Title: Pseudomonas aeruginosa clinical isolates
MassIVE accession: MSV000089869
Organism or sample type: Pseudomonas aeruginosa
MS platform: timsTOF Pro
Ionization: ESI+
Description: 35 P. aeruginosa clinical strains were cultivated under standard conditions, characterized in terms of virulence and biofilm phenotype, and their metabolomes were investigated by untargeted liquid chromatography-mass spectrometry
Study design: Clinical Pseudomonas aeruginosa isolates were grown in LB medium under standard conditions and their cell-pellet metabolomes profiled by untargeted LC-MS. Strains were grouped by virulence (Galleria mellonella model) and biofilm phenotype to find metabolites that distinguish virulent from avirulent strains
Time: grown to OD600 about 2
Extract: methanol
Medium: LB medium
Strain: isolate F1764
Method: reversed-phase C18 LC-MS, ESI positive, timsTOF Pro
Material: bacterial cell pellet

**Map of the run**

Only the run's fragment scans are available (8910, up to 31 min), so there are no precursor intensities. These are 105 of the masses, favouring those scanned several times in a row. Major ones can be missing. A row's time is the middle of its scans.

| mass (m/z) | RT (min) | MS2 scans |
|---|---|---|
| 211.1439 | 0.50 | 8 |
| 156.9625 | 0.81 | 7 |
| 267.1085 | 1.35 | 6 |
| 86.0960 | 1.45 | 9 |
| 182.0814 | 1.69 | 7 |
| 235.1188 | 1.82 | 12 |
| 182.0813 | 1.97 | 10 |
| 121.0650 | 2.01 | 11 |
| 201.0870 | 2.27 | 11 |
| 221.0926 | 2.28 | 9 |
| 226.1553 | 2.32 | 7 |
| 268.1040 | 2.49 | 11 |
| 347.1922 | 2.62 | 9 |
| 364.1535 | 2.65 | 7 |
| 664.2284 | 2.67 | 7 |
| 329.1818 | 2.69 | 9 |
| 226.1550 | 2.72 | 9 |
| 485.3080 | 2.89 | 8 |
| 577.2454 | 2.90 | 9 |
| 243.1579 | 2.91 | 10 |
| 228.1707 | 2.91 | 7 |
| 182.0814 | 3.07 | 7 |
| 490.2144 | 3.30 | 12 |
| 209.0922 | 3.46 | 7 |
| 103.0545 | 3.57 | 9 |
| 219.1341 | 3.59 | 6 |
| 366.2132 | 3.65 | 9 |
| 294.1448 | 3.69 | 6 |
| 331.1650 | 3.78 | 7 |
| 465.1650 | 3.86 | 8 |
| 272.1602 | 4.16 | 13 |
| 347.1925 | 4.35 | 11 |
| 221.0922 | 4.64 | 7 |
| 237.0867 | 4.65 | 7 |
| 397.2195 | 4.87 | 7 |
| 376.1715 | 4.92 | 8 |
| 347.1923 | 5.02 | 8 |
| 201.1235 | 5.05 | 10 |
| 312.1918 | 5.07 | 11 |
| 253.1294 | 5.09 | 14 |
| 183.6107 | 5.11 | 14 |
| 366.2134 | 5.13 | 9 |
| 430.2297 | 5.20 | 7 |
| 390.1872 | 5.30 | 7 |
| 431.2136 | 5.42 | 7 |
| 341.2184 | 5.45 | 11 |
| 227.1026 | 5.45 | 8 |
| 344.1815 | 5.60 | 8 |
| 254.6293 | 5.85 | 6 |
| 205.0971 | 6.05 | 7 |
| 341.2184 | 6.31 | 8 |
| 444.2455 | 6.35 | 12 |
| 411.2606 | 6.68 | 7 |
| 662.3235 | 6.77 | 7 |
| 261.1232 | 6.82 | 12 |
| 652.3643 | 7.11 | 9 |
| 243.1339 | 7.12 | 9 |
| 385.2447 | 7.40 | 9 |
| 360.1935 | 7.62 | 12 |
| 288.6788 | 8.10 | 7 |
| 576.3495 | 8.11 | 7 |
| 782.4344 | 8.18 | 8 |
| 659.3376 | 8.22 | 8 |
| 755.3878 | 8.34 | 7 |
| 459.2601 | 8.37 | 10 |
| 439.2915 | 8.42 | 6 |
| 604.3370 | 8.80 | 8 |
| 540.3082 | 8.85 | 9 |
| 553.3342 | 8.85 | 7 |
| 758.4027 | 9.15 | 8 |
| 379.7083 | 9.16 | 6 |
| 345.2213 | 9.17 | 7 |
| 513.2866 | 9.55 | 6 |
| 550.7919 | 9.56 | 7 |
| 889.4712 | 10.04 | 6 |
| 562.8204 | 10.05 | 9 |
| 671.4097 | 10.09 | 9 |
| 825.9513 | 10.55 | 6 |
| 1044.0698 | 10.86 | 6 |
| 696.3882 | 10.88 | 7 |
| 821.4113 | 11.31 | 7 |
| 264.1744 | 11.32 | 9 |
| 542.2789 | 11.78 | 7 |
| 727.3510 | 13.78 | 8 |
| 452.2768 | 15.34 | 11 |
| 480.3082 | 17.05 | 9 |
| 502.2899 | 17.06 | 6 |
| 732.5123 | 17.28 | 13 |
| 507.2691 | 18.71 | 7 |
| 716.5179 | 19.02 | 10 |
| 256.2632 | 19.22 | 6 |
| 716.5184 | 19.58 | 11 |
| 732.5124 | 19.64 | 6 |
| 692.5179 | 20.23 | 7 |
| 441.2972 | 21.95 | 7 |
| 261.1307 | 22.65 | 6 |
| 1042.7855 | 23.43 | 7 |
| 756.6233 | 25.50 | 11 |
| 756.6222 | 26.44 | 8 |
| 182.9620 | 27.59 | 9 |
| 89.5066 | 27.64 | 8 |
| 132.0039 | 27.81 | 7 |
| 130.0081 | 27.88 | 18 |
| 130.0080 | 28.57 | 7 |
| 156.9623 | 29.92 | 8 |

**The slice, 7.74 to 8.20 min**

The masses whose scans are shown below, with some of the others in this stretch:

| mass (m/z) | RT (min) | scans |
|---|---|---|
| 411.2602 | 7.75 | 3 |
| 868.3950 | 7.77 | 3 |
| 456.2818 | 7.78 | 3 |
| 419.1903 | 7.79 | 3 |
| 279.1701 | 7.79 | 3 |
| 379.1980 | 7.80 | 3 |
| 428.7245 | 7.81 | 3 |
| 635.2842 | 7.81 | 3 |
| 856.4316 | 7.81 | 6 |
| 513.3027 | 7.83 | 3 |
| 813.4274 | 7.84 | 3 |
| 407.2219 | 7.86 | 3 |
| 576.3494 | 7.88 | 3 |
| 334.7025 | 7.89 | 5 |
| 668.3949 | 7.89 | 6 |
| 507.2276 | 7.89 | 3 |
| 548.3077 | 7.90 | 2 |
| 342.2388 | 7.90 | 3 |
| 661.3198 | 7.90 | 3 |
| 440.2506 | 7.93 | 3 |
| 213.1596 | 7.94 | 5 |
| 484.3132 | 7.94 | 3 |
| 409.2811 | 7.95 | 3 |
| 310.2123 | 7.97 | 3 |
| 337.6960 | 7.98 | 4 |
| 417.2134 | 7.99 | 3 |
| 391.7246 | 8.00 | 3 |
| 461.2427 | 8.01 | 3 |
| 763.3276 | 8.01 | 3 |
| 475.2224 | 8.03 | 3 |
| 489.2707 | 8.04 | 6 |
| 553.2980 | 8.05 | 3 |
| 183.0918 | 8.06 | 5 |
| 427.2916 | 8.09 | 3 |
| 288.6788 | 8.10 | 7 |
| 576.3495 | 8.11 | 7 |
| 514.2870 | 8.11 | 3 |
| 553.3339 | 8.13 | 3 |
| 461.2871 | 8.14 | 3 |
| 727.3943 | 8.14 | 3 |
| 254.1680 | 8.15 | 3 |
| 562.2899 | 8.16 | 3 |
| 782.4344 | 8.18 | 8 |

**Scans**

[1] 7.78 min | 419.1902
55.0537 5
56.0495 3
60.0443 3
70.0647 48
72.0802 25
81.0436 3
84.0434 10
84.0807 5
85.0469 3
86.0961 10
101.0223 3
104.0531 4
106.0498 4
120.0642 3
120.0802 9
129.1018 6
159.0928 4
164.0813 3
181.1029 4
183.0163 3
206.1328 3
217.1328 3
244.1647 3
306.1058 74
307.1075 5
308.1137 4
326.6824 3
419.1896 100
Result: C18H28N4NaO6+; most likely C18H28N4O6 as [M+Na]+. No structure assigned. (p = 0.92).
Peaks: 55.0537: C4H7+ | 56.0495: C3H6N+ | 70.0647: C4H8N+ | 72.0802: C4H10N+ | 84.0807: C5H10N+ | 86.0961: C5H12N+ | 106.0498: C3H8NO3+ | 120.0802: C8H10N+ | 129.1018: C6H13N2O+ | 164.0813: C8H10N3O+ | 217.1328: C13H17N2O+ | 306.1058: C12H17N3NaO5+ | 308.1137: C15H18NO6+ | 419.1896: C18H28N4NaO6+ (precursor)

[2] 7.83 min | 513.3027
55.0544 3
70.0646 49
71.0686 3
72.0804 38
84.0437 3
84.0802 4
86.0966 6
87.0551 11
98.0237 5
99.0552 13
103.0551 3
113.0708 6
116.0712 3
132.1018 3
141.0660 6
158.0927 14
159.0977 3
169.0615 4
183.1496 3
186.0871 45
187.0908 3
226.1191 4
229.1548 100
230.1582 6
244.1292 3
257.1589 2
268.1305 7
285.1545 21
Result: C23H41N6O7+; most likely C23H40N6O7 as [M+H]+. No structure assigned. (p = 0.90).
Chance of each structure for C23H40N6O7 [M+H]+: CCC(C)C(NC(=O)C1CCCN1C(=O)C(NC(=O)C(C)NC(=O)C(N)CC(N)=O)C(C)C)C(=O)O (in silico), p=10% | CC(C)CC(NC(=O)C1CCCN1C(=O)C(NC(=O)C(C)NC(=O)C(N)CC(N)=O)C(C)C)C(=O)O (in silico), p=4% | not listed, p=86%
Peaks: 70.0646: C4H8N+ | 72.0804: C4H10N+ | 84.0802: C5H10N+ | 86.0966: C5H12N+ | 87.0551: C3H7N2O+ | 98.0237: C4H4NO2+ | 99.0552: C4H7N2O+ | 113.0708: C5H9N2O+ | 141.0660: C6H9N2O2+ | 158.0927: C6H12N3O2+ | 186.0871: C7H12N3O3+ | 226.1191: C10H16N3O3+ | 229.1548: C11H21N2O3+ | 285.1545: C12H21N4O4+

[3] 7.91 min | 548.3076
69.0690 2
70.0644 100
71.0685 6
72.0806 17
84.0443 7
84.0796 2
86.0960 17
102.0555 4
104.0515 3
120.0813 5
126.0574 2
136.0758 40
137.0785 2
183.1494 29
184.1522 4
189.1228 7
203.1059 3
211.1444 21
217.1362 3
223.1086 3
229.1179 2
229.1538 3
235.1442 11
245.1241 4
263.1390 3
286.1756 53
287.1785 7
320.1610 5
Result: C27H42N5O7+; most likely C27H41N5O7 as [M+H]+. No structure assigned. A better scan would help confirm this. (p = 0.89).
Chance of each structure for C27H41N5O7 [M+H]+: CC(C)CC(NC(=O)C1CCCN1C(=O)C(NC(=O)C(N)Cc1ccc(O)cc1)C(C)C)C(=O)NCC(=O)O (in silico), p=6% | CCC(C)C(NC(=O)C1CCCN1C(=O)C(NC(=O)C(N)Cc1ccc(O)cc1)C(C)C)C(=O)NCC(=O)O (in silico), p=4% | not listed, p=90%
Peaks: 70.0644: C4H8N+ | 72.0806: C4H10N+ | 84.0443: C4H6NO+ | 86.0960: C5H12N+ | 102.0555: C4H8NO2+ | 120.0813: C8H10N+ | 136.0758: C8H10NO+ | 183.1494: C10H19N2O+ | 189.1228: C8H17N2O3+ | 211.1444: C11H19N2O2+ | 235.1442: C13H19N2O2+ | 286.1756: C13H24N3O4+ | 320.1610: C16H22N3O4+

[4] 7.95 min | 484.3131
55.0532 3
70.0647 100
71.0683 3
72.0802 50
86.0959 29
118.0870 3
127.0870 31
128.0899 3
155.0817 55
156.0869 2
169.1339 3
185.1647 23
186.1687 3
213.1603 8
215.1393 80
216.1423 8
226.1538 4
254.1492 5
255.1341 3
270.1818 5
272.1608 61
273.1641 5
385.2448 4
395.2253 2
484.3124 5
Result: C23H42N5O6+; most likely C23H41N5O6 as [M+H]+. No structure assigned. (p = 1.00). Class: Polypeptides.
Chance of each structure for C23H41N5O6 [M+H]+: CC(C)CC(NC(=O)C(N)C(C)C)C(=O)NCC(=O)N1CCCC1C(=O)NC(C(=O)O)C(C)C, p=47% | CCC(C)C(NC(=O)C(N)C(C)C)C(=O)NCC(=O)N1CCCC1C(=O)NC(C(=O)O)C(C)C (in silico), p=4% | CCC(C)C(N)C(=O)NC(C(=O)NCC(=O)N1CCCC1C(=O)NC(C(=O)O)C(C)C)C(C)C (in silico), p=4% | not listed, p=45%
Peaks: 70.0647: C4H8N+ | 72.0802: C4H10N+ | 86.0959: C5H12N+ | 127.0870: C6H11N2O+ | 155.0817: C7H11N2O2+ | 185.1647: C10H21N2O+ | 213.1603: C11H21N2O2+ | 215.1393: C10H19N2O3+ | 226.1538: C11H20N3O2+ | 254.1492: C12H20N3O3+ | 270.1818: C13H24N3O3+ | 272.1608: C12H22N3O4+ | 385.2448: C18H33N4O5+ (C5H9NO lost) | 484.3124: C23H42N5O6+ (precursor)

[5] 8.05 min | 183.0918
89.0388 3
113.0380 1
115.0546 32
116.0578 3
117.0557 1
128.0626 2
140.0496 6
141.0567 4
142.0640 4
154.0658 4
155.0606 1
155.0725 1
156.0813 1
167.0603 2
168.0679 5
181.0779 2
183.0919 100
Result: Likely Harman, Cc1nccc2c1[nH]c1ccccc12 (C12H10N2, [M+H]+). (p = 0.81). Class: Harmala alkaloids.
Chance of each structure for C12H10N2 [M+H]+: Harman, Cc1nccc2c1[nH]c1ccccc12, p=81% | not listed, p=19%
Peaks: 89.0388: C7H5+ (C5H6N2 lost) | 115.0546: C9H7+ (C3H4N2 lost) | 140.0496: C10H6N+ (C2H5N lost) | 141.0567: C10H7N+• | 154.0658: C11H8N+ (CH3N lost) | 155.0606: C10H7N2+ (C2H4 lost) | 167.0603: C11H7N2+ (CH4 lost) | 168.0679: C11H8N2+• | 183.0919: C12H11N2+ (precursor)

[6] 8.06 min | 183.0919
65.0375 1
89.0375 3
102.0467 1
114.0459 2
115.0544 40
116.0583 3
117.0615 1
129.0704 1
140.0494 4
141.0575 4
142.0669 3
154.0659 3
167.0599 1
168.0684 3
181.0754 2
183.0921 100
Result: Likely Harman, Cc1nccc2c1[nH]c1ccccc12 (C12H10N2, [M+H]+). (p = 0.81). Class: Harmala alkaloids.
Chance of each structure for C12H10N2 [M+H]+: Harman, Cc1nccc2c1[nH]c1ccccc12, p=81% | not listed, p=19%
Peaks: 115.0544: C9H7+ (C3H4N2 lost) | 140.0494: C10H6N+ (C2H5N lost) | 154.0659: C11H8N+ (CH3N lost) | 183.0921: C12H11N2+ (precursor)

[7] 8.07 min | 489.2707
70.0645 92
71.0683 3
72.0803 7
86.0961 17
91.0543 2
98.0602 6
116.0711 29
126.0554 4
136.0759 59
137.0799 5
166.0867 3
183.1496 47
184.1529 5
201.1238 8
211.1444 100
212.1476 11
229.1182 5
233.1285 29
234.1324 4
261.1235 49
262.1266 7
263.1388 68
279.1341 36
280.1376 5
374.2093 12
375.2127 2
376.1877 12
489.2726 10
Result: Tentatively CC(C)CC(N)C(=O)N1CCCC1C(=O)NC(Cc1ccc(O)cc1)C(=O)N1CCCC1C(=O)O or a related isomer (C25H36N4O6, [M+H]+). (p = 0.65). Class: Polypeptides.
Peaks: 70.0645: C4H8N+ | 72.0803: C4H10N+ | 86.0961: C5H12N+ | 98.0602: C5H8NO+ | 116.0711: C5H10NO2+ | 126.0554: C6H8NO2+ | 136.0759: C8H10NO+ | 183.1496: C10H19N2O+ | 201.1238: C9H17N2O3+ | 211.1444: C11H19N2O2+ | 229.1182: C10H17N2O4+ | 233.1285: C13H17N2O2+ | 261.1235: C14H17N2O3+ | 263.1388: C14H19N2O3+ | 279.1341: C14H19N2O4+ | 376.1877: C19H26N3O5+ | 489.2726: C25H37N4O6+ (precursor)

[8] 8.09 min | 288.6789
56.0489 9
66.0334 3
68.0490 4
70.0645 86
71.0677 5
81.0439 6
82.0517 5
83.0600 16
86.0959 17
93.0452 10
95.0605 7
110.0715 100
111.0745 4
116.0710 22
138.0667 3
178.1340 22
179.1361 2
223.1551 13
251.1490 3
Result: Small ions: 86.0959 C5H12N+, 83.0600 C4H7N2+, 81.0439 C4H5N2+, 70.0645 C4H8N+, 56.0489 C3H6N+. Often a marker: 86.0959 (leucine or isoleucine immonium), 70.0645 (proline immonium); isomers are possible. Formula: undetermined. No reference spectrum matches.

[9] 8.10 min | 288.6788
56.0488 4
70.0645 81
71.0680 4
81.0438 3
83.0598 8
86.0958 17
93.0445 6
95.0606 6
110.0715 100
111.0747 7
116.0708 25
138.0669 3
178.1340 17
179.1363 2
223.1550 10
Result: Small ions: 86.0958 C5H12N+, 83.0598 C4H7N2+, 70.0645 C4H8N+. Often a marker: 86.0958 (leucine or isoleucine immonium), 70.0645 (proline immonium); isomers are possible. Formula: undetermined. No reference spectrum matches.

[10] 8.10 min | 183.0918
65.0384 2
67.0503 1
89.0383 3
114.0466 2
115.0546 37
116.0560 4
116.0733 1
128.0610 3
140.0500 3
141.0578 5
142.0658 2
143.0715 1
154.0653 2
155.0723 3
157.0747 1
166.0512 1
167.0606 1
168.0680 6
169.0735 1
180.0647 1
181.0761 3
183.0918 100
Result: Likely Harman, Cc1nccc2c1[nH]c1ccccc12 (C12H10N2, [M+H]+). (p = 0.80). Class: Harmala alkaloids.
Chance of each structure for C12H10N2 [M+H]+: Harman, Cc1nccc2c1[nH]c1ccccc12, p=80% | not listed, p=20%
Peaks: 65.0384: C5H5+ | 89.0383: C7H5+ (C5H6N2 lost) | 115.0546: C9H7+ (C3H4N2 lost) | 140.0500: C10H6N+ (C2H5N lost) | 141.0578: C10H7N+• | 142.0658: C10H8N+ (C2H3N lost) | 154.0653: C11H8N+ (CH3N lost) | 168.0680: C11H8N2+• | 183.0918: C12H11N2+ (precursor)

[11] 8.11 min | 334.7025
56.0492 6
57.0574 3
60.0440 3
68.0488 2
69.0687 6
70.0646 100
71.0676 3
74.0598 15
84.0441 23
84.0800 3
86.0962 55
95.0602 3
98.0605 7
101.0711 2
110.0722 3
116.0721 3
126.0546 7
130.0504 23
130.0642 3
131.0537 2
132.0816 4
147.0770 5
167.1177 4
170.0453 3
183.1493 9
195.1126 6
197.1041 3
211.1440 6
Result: Small ions: 130.0504 C5H8NO3+, 98.0605 C5H8NO+, 86.0962 C5H12N+, 84.0441 C4H6NO+, 74.0598 C3H8NO+, 70.0646 C4H8N+, 56.0492 C3H6N+. Often a marker: 86.0962 (leucine or isoleucine immonium), 84.0441 (glutamate or glutamine fragment), 70.0646 (proline immonium); isomers are possible. Formula: undetermined. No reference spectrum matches.

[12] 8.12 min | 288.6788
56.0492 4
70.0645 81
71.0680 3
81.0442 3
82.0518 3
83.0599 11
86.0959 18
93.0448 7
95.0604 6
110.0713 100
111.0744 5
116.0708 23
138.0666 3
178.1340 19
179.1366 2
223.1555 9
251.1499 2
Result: Small ions: 86.0959 C5H12N+, 83.0599 C4H7N2+, 70.0645 C4H8N+. Often a marker: 86.0959 (leucine or isoleucine immonium), 70.0645 (proline immonium); isomers are possible. Formula: undetermined. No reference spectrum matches.

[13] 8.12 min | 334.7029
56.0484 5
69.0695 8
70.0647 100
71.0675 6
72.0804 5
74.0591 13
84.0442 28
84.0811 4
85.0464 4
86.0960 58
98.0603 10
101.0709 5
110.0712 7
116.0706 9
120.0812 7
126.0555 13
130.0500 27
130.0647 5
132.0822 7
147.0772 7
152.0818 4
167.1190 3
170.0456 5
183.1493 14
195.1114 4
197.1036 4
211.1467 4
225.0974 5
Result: Small ions: 130.0500 C5H8NO3+, 126.0555 C6H8NO2+, 120.0812 C8H10N+, 116.0706 C5H10NO2+, 98.0603 C5H8NO+, 86.0960 C5H12N+, 84.0442 C4H6NO+, 74.0591 C3H8NO+, 70.0647 C4H8N+, 69.0695 C5H9+. Often a marker: 86.0960 (leucine or isoleucine immonium), 84.0442 (glutamate or glutamine fragment), 70.0647 (proline immonium); isomers are possible. Formula: undetermined. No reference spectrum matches.

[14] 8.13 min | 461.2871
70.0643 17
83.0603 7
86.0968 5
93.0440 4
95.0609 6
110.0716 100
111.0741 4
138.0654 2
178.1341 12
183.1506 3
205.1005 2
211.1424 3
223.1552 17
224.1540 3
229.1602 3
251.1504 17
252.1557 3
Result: Small ions: 95.0609 C5H7N2+, 83.0603 C4H7N2+, 70.0643 C4H8N+. Often a marker: 70.0643 (proline immonium); isomers are possible. Formula: undetermined. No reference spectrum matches.

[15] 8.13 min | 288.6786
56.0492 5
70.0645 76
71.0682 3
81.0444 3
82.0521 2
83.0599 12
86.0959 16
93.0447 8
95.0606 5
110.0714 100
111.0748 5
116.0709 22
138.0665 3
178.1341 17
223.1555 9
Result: Small ions: 86.0959 C5H12N+, 83.0599 C4H7N2+, 70.0645 C4H8N+. Often a marker: 86.0959 (leucine or isoleucine immonium), 70.0645 (proline immonium); isomers are possible. Formula: undetermined. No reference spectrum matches.

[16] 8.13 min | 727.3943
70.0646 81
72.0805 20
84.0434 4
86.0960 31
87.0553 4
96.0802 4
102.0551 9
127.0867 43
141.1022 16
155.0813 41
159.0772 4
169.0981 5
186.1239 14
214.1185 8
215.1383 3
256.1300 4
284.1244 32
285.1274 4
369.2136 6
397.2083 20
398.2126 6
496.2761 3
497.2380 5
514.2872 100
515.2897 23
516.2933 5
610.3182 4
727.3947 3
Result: Small ions: 102.0551 C4H8NO2+, 86.0960 C5H12N+, 72.0805 C4H10N+, 70.0646 C4H8N+. Often a marker: 86.0960 (leucine or isoleucine immonium), 70.0646 (proline immonium); isomers are possible. Formula: undetermined. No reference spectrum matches.

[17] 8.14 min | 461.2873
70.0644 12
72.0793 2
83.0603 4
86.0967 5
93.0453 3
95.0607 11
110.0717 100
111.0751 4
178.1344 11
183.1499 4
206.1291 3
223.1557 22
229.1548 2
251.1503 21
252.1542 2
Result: Small ions: 95.0607 C5H7N2+, 86.0967 C5H12N+, 70.0644 C4H8N+. Formula: undetermined. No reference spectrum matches.

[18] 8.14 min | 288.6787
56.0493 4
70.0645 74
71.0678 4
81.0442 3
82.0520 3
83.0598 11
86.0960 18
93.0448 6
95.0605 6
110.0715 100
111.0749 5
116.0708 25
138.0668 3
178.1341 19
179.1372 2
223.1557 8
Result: Small ions: 86.0960 C5H12N+, 83.0598 C4H7N2+, 70.0645 C4H8N+. Often a marker: 86.0960 (leucine or isoleucine immonium), 70.0645 (proline immonium); isomers are possible. Formula: undetermined. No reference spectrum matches.

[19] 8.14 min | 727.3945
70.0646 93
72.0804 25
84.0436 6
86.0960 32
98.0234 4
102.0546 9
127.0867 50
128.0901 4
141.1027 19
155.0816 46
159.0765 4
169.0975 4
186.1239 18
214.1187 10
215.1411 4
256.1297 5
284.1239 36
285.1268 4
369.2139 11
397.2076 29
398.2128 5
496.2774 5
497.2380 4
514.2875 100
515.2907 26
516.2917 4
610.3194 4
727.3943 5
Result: Small ions: 141.1027 C7H13N2O+, 102.0546 C4H8NO2+, 86.0960 C5H12N+, 84.0436 C4H6NO+, 72.0804 C4H10N+, 70.0646 C4H8N+. Often a marker: 86.0960 (leucine or isoleucine immonium), 70.0646 (proline immonium); isomers are possible. Formula: undetermined. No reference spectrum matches.

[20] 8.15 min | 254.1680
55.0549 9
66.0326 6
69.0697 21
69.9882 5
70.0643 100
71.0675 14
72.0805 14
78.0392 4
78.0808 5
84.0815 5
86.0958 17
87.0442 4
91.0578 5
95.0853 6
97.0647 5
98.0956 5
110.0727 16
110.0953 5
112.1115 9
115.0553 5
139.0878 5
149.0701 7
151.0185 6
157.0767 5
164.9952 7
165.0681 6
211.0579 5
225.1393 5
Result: Small ions: 112.1115 C7H14N+, 98.0956 C6H12N+, 95.0853 C7H11+, 86.0958 C5H12N+, 84.0815 C5H10N+, 72.0805 C4H10N+, 70.0643 C4H8N+, 69.0697 C5H9+, 55.0549 C4H7+. Often a marker: 86.0958 (leucine or isoleucine immonium), 70.0643 (proline immonium); isomers are possible. Candidate ion formulas, none certain: C13H24N3S+, score 0.12. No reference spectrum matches.

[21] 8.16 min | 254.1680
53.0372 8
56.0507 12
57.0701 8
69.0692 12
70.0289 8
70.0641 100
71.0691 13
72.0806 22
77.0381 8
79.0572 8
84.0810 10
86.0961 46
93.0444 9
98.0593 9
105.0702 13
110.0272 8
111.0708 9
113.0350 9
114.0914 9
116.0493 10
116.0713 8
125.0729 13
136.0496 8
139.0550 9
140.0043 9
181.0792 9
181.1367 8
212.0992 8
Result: Small ions: 105.0702 C8H9+, 93.0444 C5H5N2+, 86.0961 C5H12N+, 84.0810 C5H10N+, 77.0381 C6H5+, 72.0806 C4H10N+, 69.0692 C5H9+, 57.0701 C4H9+. Often a marker: 86.0961 (leucine or isoleucine immonium); isomers are possible. Formula: undetermined. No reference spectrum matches.

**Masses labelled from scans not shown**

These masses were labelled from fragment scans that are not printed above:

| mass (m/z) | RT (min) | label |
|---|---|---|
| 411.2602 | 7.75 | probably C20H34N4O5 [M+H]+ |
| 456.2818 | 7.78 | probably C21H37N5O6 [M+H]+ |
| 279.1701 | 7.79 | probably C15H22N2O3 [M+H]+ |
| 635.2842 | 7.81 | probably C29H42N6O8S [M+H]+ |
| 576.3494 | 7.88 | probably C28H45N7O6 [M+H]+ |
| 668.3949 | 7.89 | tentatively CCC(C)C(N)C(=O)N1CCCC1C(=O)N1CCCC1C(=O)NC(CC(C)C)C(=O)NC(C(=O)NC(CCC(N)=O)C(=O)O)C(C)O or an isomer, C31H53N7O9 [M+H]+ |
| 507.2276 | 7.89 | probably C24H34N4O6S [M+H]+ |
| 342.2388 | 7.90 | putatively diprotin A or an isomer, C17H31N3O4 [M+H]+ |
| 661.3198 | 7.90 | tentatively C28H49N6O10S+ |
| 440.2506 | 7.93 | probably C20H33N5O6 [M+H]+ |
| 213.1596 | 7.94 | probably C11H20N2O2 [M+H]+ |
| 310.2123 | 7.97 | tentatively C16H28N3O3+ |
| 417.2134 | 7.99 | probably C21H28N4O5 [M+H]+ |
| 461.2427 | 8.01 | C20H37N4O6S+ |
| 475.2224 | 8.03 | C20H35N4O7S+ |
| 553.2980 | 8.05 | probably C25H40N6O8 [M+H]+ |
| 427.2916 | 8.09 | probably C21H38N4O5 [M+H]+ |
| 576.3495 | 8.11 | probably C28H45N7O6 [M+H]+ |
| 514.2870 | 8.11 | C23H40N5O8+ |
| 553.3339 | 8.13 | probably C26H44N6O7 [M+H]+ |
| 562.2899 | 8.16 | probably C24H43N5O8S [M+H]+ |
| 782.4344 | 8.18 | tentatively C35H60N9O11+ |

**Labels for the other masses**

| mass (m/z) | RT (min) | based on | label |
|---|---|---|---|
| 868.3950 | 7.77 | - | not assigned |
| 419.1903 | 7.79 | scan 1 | probably C18H28N4O6 [M+Na]+ |
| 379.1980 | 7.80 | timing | probably [M+H-H2O]+ of the molecule that gives 419.1903 (C18H28N4O6) |
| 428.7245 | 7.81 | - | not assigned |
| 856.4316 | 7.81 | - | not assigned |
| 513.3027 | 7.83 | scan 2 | probably C23H40N6O7 [M+H]+ |
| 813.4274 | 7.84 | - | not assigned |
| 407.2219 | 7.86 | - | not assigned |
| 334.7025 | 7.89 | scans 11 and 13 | not assigned |
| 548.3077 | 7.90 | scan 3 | probably C27H41N5O7 [M+H]+ |
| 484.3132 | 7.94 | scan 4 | probably C23H41N5O6 [M+H]+ |
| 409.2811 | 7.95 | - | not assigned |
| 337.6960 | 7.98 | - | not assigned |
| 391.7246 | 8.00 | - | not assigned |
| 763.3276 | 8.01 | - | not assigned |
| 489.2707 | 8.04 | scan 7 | tentatively CC(C)CC(N)C(=O)N1CCCC1C(=O)NC(Cc1ccc(O)cc1)C(=O)N1CCCC1C(=O)O or an isomer, C25H36N4O6 [M+H]+ |
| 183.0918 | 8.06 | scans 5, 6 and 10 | likely Harman, C12H10N2 [M+H]+ |
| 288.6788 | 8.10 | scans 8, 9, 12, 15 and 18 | not assigned |
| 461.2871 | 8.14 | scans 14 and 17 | not assigned |
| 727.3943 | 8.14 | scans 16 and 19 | not assigned |
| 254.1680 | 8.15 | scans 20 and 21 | not assigned |

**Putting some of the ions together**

- At 7.79 min, 2 masses probably come from one molecule, C18H28N4O6: 419.1903 [M+Na]+ and 379.1980 [M+H-H2O]+.